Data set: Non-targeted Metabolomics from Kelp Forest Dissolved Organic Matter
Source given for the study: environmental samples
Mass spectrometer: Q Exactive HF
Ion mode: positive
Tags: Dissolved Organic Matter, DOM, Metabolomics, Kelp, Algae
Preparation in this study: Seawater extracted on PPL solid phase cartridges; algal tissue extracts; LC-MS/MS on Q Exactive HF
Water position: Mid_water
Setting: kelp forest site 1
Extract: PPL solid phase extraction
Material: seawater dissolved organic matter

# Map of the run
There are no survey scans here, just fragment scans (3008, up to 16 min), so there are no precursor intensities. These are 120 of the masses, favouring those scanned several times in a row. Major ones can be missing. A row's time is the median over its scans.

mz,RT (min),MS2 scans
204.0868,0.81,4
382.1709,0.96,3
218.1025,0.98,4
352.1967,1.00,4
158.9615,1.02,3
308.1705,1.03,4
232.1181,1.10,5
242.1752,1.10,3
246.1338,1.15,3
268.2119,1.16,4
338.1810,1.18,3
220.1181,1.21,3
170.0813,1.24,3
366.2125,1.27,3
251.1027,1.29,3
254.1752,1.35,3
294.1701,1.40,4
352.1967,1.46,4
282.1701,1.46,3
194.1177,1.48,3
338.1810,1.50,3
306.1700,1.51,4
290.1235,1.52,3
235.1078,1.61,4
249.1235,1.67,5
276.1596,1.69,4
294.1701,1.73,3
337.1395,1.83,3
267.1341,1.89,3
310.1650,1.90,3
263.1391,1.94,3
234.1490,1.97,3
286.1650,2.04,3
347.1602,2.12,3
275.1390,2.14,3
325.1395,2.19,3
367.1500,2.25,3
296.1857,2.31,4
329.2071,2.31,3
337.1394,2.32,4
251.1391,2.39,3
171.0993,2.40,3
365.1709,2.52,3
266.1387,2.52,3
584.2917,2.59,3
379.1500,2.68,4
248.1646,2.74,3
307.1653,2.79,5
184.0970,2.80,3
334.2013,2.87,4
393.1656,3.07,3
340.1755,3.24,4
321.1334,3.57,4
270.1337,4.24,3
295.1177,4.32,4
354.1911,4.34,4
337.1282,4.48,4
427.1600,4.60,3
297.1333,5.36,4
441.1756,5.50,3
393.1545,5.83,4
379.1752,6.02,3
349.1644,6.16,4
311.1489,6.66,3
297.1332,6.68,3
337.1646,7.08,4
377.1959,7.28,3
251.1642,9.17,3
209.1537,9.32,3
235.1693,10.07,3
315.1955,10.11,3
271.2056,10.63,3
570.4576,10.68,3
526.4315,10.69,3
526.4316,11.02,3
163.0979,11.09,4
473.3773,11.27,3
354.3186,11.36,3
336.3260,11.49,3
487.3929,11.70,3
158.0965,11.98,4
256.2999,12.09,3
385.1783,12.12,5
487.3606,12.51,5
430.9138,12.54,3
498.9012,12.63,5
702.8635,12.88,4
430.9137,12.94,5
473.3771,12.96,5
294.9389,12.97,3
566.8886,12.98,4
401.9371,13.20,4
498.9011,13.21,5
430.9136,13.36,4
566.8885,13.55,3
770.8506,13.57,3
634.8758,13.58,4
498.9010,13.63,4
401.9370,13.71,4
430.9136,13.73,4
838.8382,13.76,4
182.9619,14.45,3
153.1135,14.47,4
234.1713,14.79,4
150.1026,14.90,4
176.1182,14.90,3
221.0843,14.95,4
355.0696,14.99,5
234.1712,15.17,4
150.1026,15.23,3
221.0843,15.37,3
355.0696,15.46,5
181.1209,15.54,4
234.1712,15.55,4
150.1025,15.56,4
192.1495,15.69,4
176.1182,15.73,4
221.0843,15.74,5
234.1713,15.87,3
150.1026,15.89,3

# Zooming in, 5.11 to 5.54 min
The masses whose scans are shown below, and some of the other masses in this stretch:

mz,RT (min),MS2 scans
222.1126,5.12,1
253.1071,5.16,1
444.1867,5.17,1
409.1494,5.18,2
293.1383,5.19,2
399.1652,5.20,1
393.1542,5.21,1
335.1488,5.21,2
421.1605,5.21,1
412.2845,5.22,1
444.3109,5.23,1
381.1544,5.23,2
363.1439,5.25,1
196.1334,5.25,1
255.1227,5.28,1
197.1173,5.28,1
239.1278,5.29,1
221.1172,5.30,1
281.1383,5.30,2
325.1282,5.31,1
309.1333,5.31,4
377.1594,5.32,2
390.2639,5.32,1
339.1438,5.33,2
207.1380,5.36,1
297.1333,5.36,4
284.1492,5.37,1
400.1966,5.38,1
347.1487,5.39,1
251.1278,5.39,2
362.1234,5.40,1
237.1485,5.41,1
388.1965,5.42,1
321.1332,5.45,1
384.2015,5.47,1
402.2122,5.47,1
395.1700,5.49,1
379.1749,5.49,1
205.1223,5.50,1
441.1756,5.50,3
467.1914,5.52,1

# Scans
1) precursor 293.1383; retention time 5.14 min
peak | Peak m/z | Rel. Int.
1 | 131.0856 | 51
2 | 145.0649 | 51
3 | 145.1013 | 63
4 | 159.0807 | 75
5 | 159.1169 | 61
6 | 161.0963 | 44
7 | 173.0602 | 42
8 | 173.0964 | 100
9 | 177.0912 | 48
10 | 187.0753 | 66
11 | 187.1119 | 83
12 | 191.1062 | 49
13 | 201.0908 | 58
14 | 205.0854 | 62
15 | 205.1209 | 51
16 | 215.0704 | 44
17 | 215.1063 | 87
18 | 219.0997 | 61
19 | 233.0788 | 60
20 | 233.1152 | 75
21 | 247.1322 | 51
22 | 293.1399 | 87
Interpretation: Fragment formulas: 215.1063 C14H15O2+, 187.1119 C13H15O+, 173.0964 C12H13O+, 159.0807 C11H11O+. Composition C16H21O5+; not identified further. Confidence 1.00.

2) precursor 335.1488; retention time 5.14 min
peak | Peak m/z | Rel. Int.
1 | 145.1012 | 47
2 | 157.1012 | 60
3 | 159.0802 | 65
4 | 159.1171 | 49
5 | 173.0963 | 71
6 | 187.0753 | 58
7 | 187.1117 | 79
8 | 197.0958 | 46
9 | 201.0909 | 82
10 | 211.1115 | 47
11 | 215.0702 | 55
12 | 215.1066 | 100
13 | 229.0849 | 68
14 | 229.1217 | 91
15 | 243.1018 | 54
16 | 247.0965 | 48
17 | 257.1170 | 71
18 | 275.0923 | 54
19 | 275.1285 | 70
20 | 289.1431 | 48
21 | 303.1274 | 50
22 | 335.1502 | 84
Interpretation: Assigned ions: 215.1066 C14H15O2+, 201.0909 C13H13O2+, 187.1117 C13H15O+. Composition C18H23O6+; not identified further. Confidence 1.00.

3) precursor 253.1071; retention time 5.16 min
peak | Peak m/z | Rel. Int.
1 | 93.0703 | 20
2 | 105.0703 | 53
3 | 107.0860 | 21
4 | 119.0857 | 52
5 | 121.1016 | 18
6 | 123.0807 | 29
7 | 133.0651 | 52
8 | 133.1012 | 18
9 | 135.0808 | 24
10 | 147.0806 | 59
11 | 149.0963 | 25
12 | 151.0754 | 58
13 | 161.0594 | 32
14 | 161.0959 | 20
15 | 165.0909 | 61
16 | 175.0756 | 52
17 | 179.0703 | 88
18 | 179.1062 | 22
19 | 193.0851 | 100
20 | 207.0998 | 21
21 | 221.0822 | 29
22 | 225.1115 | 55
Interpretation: Losses from the precursor: CO to 225.1115, CH4O to 221.0822, C2H2O3 to 179.1062. Peaks explained: 179.0703 C10H11O3+, 165.0909 C10H13O2+, 151.0754 C9H11O2+, 147.0806 C10H11O+. Composition C13H17O5+; not identified further. Confidence 1.00.

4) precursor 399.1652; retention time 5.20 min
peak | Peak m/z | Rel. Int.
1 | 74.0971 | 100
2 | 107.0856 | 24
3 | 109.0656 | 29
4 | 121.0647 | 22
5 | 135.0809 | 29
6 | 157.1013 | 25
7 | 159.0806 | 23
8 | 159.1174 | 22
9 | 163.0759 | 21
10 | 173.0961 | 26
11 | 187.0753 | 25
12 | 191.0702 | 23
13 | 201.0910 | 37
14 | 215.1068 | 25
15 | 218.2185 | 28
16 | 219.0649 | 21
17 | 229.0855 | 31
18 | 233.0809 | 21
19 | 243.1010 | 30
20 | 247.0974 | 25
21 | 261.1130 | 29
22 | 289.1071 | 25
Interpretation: Best ion formula, uncertain: C19H27O9+. This ion alone may not settle the call. Confidence 0.86.

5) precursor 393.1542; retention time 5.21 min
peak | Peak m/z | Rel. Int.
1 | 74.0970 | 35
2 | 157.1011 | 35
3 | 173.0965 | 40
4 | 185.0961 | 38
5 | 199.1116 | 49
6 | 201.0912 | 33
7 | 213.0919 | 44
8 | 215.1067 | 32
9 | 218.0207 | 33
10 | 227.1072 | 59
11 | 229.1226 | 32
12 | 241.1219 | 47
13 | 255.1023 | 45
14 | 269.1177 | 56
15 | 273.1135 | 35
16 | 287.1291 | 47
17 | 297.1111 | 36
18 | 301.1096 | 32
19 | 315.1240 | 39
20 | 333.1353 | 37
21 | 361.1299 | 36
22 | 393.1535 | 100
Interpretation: Losses from the precursor: C6H12O6 to 213.0919. Assigned ions: 287.1291 C17H19O4+, 269.1177 C17H17O3+, 227.1072 C15H15O2+, 199.1116 C14H15O+. Likely formula C20H24O8 ([M+H]+, ion C20H25O8+). Confidence 0.83.

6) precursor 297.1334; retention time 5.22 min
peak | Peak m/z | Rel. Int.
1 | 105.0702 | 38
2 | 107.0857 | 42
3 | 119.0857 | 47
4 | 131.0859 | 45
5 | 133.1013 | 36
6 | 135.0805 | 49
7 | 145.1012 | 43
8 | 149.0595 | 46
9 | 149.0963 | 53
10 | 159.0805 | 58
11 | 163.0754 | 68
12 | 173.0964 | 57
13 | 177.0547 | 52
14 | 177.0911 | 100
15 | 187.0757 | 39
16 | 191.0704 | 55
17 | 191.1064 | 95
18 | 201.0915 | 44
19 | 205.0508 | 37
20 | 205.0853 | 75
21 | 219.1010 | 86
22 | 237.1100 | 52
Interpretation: Fragment formulas: 191.1064 C12H15O2+, 177.0911 C11H13O2+, 163.0754 C10H11O2+, 159.0805 C11H11O+. Likely formula C15H20O6 ([M+H]+, ion C15H21O6+). Confidence 0.94.

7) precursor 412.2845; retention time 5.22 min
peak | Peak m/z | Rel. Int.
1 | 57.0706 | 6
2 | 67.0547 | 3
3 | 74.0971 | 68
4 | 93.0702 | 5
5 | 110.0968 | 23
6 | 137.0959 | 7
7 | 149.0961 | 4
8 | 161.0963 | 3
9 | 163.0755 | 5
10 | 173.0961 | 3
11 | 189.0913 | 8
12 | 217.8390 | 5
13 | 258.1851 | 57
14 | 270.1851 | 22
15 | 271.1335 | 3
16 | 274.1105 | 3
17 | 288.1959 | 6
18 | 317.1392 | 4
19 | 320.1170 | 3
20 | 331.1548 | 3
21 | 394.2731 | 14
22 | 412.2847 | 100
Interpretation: Peaks explained: 258.1851 C17H24NO+, 110.0968 C7H12N+, 74.0971 C4H12N+. Composition C26H38NO3+; not identified further. Confidence 0.99.

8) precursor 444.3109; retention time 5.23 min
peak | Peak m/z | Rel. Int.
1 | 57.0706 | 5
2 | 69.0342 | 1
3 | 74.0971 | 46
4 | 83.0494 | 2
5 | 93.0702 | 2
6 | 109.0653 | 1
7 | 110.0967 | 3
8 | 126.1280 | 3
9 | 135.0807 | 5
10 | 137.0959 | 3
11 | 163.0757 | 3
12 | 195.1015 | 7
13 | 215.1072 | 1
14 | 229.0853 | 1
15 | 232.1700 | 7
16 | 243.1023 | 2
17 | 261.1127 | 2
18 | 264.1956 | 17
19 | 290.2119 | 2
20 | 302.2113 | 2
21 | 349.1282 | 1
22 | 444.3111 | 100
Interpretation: Fragments: 264.1956 C16H26NO2+, 232.1700 C15H22NO+, 195.1015 C11H15O3+, 135.0807 C9H11O+, 74.0971 C4H12N+, 57.0706 C4H9+. Best ion formula, uncertain: C27H42NO4+. Confidence 0.84.

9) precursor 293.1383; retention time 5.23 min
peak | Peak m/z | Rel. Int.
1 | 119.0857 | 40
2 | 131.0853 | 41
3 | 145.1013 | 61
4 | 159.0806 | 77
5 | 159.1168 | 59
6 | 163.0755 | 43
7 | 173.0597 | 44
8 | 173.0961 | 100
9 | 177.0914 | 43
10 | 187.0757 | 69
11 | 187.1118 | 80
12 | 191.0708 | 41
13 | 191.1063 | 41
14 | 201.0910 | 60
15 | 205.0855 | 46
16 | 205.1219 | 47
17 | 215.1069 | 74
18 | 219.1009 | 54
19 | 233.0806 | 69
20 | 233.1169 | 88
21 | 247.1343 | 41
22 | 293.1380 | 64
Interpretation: Composition C16H21O5+; not identified further. Confidence 1.00.

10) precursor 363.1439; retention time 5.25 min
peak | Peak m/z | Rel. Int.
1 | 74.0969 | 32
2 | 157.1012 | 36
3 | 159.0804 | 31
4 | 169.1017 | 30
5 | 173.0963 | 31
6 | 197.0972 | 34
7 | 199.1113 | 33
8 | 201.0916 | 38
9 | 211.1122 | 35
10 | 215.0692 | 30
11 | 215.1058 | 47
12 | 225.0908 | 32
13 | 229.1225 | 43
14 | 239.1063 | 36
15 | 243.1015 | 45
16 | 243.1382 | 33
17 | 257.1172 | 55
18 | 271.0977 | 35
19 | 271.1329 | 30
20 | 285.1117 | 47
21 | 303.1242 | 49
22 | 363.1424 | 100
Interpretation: Peaks explained: 303.1242 C17H19O5+, 285.1117 C17H17O4+, 257.1172 C16H17O3+, 243.1015 C15H15O3+, 229.1225 C15H17O2+, 201.0916 C13H13O2+. Likely formula C19H22O7 ([M+H]+, ion C19H23O7+). Confidence 0.95.
Possible structures for C19H22O7 [M+H]+ (probability):
  Nagilactone C, CC(C)c1oc(=O)cc2c1C(O)C1OC(=O)C3(C)C(O)C4OC4C2(C)C13: 0.09
  COC(=O)CC1OC(=O)C=C2C3(C)CCCC4(C)C(=O)OC(C43)C3OC213: 0.03
  other: 0.88

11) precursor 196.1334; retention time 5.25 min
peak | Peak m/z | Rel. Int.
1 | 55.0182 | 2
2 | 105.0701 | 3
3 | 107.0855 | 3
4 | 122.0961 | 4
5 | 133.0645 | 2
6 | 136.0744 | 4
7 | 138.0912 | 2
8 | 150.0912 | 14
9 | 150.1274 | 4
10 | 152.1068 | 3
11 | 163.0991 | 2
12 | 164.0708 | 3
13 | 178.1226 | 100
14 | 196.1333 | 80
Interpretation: Fragment formulas: 178.1226 C11H16NO+, 150.1274 C10H16N+, 150.0912 C9H12NO+. Composition C11H18NO2+; not identified further. Confidence 1.00.

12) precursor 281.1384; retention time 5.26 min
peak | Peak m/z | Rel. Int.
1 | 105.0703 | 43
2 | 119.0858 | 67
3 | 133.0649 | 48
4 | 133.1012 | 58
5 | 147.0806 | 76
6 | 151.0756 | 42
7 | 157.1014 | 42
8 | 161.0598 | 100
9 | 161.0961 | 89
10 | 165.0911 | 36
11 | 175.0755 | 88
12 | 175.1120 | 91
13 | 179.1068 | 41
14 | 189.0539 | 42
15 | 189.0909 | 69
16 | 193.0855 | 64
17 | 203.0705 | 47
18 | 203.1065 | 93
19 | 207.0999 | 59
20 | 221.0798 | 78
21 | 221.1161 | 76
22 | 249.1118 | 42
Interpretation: Peaks explained: 203.1065 C13H15O2+, 161.0598 C10H9O2+. Likely formula C15H20O5 ([M+H]+, ion C15H21O5+). Confidence 0.85.

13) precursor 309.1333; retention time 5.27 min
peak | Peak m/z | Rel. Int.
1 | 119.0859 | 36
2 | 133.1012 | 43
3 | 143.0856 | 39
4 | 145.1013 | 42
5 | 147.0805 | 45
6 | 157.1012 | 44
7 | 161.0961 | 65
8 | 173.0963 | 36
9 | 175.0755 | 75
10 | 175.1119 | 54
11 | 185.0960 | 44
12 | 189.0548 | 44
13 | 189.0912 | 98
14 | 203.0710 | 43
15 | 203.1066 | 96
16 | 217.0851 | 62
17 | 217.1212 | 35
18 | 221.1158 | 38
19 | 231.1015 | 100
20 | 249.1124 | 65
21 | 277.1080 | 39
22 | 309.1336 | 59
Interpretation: Assigned product ions: 231.1015 C14H15O3+, 189.0912 C12H13O2+. Likely formula C16H20O6 ([M+H]+, ion C16H21O6+). Confidence 0.85.

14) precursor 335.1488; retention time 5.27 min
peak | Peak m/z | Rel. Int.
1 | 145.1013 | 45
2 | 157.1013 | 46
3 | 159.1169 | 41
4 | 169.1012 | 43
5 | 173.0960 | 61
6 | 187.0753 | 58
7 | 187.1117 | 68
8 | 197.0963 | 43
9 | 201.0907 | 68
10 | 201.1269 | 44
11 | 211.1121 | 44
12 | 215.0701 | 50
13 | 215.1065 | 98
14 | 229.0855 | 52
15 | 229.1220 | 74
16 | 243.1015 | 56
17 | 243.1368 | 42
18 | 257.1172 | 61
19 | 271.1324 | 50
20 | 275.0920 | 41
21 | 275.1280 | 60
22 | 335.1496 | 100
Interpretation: Assigned ions: 257.1172 C16H17O3+, 229.1220 C15H17O2+, 215.1065 C14H15O2+, 201.0907 C13H13O2+, 187.1117 C13H15O+, 173.0960 C12H13O+. Composition C18H23O6+; not identified further. Confidence 1.00.

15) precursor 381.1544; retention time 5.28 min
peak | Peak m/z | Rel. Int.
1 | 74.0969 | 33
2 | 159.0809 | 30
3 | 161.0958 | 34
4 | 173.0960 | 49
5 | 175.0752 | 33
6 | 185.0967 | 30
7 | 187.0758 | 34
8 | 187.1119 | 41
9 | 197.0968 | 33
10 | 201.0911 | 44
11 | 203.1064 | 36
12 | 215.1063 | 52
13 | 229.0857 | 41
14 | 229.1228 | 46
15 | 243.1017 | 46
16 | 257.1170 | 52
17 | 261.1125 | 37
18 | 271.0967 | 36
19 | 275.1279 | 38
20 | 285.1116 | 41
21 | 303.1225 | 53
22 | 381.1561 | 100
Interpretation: Losses from the precursor: C6H12O6 to 201.0911. Fragments: 303.1225 C17H19O5+, 257.1170 C16H17O3+, 215.1063 C14H15O2+. Likely formula C19H24O8 ([M+H]+, ion C19H25O8+). Confidence 0.89.

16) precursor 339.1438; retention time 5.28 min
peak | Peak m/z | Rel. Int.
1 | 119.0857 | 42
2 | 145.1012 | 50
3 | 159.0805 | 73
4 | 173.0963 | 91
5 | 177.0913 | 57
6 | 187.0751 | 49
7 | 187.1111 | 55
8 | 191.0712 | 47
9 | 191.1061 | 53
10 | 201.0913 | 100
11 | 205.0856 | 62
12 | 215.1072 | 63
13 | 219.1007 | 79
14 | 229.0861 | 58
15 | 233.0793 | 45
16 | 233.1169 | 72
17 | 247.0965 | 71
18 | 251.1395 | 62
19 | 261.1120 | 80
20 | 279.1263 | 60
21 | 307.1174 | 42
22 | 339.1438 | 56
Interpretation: Peaks explained: 261.1120 C15H17O4+, 201.0913 C13H13O2+, 173.0963 C12H13O+. Likely formula C17H22O7 ([M+H]+, ion C17H23O7+). Confidence 0.94.

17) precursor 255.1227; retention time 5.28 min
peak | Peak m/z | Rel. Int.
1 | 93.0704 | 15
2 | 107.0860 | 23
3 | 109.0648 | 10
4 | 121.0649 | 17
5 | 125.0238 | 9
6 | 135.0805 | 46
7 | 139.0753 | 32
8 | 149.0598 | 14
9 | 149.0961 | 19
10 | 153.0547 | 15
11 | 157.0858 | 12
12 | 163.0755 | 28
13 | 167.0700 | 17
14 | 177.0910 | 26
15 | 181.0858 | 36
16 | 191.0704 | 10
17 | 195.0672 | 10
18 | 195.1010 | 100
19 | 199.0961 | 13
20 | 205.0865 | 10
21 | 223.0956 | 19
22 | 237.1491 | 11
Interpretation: Assigned ions: 195.1010 C11H15O3+, 135.0805 C9H11O+. Likely formula C13H18O5 ([M+H]+, ion C13H19O5+). Confidence 0.92.

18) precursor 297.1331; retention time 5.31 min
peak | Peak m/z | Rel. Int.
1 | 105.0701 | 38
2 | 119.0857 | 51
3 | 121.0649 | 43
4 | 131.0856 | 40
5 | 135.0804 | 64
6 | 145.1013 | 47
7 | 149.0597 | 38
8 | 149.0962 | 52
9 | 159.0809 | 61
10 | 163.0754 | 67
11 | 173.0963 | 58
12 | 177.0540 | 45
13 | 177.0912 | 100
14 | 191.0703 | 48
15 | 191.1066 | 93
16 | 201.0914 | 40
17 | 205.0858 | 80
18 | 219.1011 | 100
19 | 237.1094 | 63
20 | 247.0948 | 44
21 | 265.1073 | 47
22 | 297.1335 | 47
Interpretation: Assigned product ions: 219.1011 C13H15O3+, 177.0912 C11H13O2+. Likely formula C15H20O6 ([M+H]+, ion C15H21O6+). Confidence 0.94.

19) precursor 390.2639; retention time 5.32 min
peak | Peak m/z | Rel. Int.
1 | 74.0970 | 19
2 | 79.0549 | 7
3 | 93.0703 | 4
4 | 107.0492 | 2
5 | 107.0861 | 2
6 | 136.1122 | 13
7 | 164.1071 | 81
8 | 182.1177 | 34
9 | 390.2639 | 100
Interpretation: Assigned product ions: 182.1177 C10H16NO2+, 164.1071 C10H14NO+, 74.0970 C4H12N+. Composition C23H36NO4+; not identified further. Confidence 0.98.

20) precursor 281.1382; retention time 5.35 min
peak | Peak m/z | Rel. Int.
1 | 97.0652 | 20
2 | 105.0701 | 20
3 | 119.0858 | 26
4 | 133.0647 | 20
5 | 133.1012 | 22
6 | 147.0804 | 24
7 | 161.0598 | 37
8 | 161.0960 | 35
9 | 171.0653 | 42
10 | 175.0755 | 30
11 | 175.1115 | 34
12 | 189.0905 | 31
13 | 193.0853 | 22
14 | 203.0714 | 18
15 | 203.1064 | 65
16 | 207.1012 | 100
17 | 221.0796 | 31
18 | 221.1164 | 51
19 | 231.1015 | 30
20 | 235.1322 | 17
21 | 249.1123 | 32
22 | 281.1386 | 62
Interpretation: Losses from the precursor: CH4O to 249.1123, CH2O2 to 235.1322, C2H4O2 to 221.1164, C6H10O5 to 119.0858. Fragment formulas: 207.1012 C12H15O3+, 203.1064 C13H15O2+, 171.0653 C8H11O4+, 161.0598 C10H9O2+. Likely formula C15H20O5 ([M+H]+, ion C15H21O5+). Confidence 0.85.

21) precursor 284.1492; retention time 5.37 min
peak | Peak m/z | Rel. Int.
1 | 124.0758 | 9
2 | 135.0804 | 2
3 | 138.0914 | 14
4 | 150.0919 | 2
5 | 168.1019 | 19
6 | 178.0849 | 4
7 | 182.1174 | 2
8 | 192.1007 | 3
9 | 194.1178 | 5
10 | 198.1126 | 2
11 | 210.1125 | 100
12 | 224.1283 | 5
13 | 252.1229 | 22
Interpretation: Assigned product ions: 252.1229 C13H18NO4+, 210.1125 C11H16NO3+, 194.1178 C11H16NO2+, 168.1019 C9H14NO2+, 138.0914 C8H12NO+, 124.0758 C7H10NO+. Likely formula C14H21NO5 ([M+H]+, ion C14H22NO5+). Confidence 0.86.

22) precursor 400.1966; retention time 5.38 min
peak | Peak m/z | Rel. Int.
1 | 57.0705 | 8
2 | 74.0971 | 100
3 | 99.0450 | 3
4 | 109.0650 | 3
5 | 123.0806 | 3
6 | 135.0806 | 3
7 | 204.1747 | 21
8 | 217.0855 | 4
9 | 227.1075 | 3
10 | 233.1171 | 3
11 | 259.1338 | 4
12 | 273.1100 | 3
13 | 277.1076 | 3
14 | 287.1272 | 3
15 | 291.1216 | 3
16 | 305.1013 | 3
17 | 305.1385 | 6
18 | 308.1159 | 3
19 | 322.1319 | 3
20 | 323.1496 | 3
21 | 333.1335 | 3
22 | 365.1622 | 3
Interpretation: Assigned product ions: 305.1385 C17H21O5+, 204.1747 C14H22N+, 57.0705 C4H9+. Best ion formula, uncertain: C19H30NO8+. Confidence 0.76.

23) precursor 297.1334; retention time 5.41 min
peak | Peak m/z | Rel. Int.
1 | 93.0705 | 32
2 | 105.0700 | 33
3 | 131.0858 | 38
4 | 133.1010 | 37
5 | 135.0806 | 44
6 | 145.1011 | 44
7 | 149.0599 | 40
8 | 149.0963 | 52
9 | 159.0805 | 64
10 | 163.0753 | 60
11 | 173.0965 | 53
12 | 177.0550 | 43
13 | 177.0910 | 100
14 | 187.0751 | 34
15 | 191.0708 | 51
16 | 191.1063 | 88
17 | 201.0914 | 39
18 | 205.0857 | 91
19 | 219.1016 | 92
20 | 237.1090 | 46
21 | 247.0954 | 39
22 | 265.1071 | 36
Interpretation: Peaks explained: 219.1016 C13H15O3+, 205.0857 C12H13O3+, 177.0910 C11H13O2+. Likely formula C15H20O6 ([M+H]+, ion C15H21O6+). Confidence 0.95.

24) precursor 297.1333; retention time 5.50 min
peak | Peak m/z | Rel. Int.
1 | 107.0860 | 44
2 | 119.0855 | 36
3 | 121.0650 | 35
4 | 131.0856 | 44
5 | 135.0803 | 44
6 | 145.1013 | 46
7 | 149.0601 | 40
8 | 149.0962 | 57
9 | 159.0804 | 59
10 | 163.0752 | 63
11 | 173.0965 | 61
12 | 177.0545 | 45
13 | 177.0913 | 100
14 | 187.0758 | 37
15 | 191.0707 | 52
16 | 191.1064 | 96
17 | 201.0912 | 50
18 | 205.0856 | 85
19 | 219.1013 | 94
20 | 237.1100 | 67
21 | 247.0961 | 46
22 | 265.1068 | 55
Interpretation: Assigned ions: 219.1013 C13H15O3+, 191.1064 C12H15O2+, 177.0913 C11H13O2+. Likely formula C15H20O6 ([M+H]+, ion C15H21O6+). Confidence 0.95.

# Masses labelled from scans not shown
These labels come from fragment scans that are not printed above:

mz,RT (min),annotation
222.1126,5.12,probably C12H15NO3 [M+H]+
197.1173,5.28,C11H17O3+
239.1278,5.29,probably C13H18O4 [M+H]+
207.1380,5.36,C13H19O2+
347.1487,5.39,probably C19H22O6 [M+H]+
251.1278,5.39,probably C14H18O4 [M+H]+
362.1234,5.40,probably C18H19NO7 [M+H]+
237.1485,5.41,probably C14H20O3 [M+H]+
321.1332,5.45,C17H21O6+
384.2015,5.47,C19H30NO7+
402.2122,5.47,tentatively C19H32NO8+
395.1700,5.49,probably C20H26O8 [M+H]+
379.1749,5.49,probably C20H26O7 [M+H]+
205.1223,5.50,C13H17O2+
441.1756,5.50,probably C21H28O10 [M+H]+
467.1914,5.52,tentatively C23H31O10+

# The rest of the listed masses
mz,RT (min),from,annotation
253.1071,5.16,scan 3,C13H17O5+
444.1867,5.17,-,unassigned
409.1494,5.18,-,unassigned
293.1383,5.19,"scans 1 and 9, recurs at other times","C16H21O5+ (perhaps background, or a peak's tail)"
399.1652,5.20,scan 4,tentatively C19H27O9+
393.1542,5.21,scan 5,probably C20H24O8 [M+H]+
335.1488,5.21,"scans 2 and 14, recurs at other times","C18H23O6+ (perhaps background, or a peak's tail)"
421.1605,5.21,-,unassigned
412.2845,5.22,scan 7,C26H38NO3+
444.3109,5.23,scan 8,tentatively C27H42NO4+
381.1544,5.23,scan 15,probably C19H24O8 [M+H]+
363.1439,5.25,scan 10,probably C19H22O7 [M+H]+
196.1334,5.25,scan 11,C11H18NO2+
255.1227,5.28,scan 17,probably C13H18O5 [M+H]+
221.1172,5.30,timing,probably [M+H-H2O]+ of the molecule that gives 239.1278 (C13H18O4)
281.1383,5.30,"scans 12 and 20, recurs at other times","probably C15H20O5 [M+H]+ (perhaps background, or a peak's tail)"
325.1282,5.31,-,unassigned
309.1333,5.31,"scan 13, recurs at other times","probably C16H20O6 [M+H]+ (perhaps background, or a peak's tail)"
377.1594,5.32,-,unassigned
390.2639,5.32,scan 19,C23H36NO4+
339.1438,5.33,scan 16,probably C17H22O7 [M+H]+
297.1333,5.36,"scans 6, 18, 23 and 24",probably C15H20O6 [M+H]+
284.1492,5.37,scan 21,probably C14H21NO5 [M+H]+
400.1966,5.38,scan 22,tentatively C19H30NO8+
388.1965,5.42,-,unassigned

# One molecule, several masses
- At 5.29 min, 2 masses probably come from one molecule, C13H18O4: 239.1278 [M+H]+ and 221.1172 [M+H-H2O]+.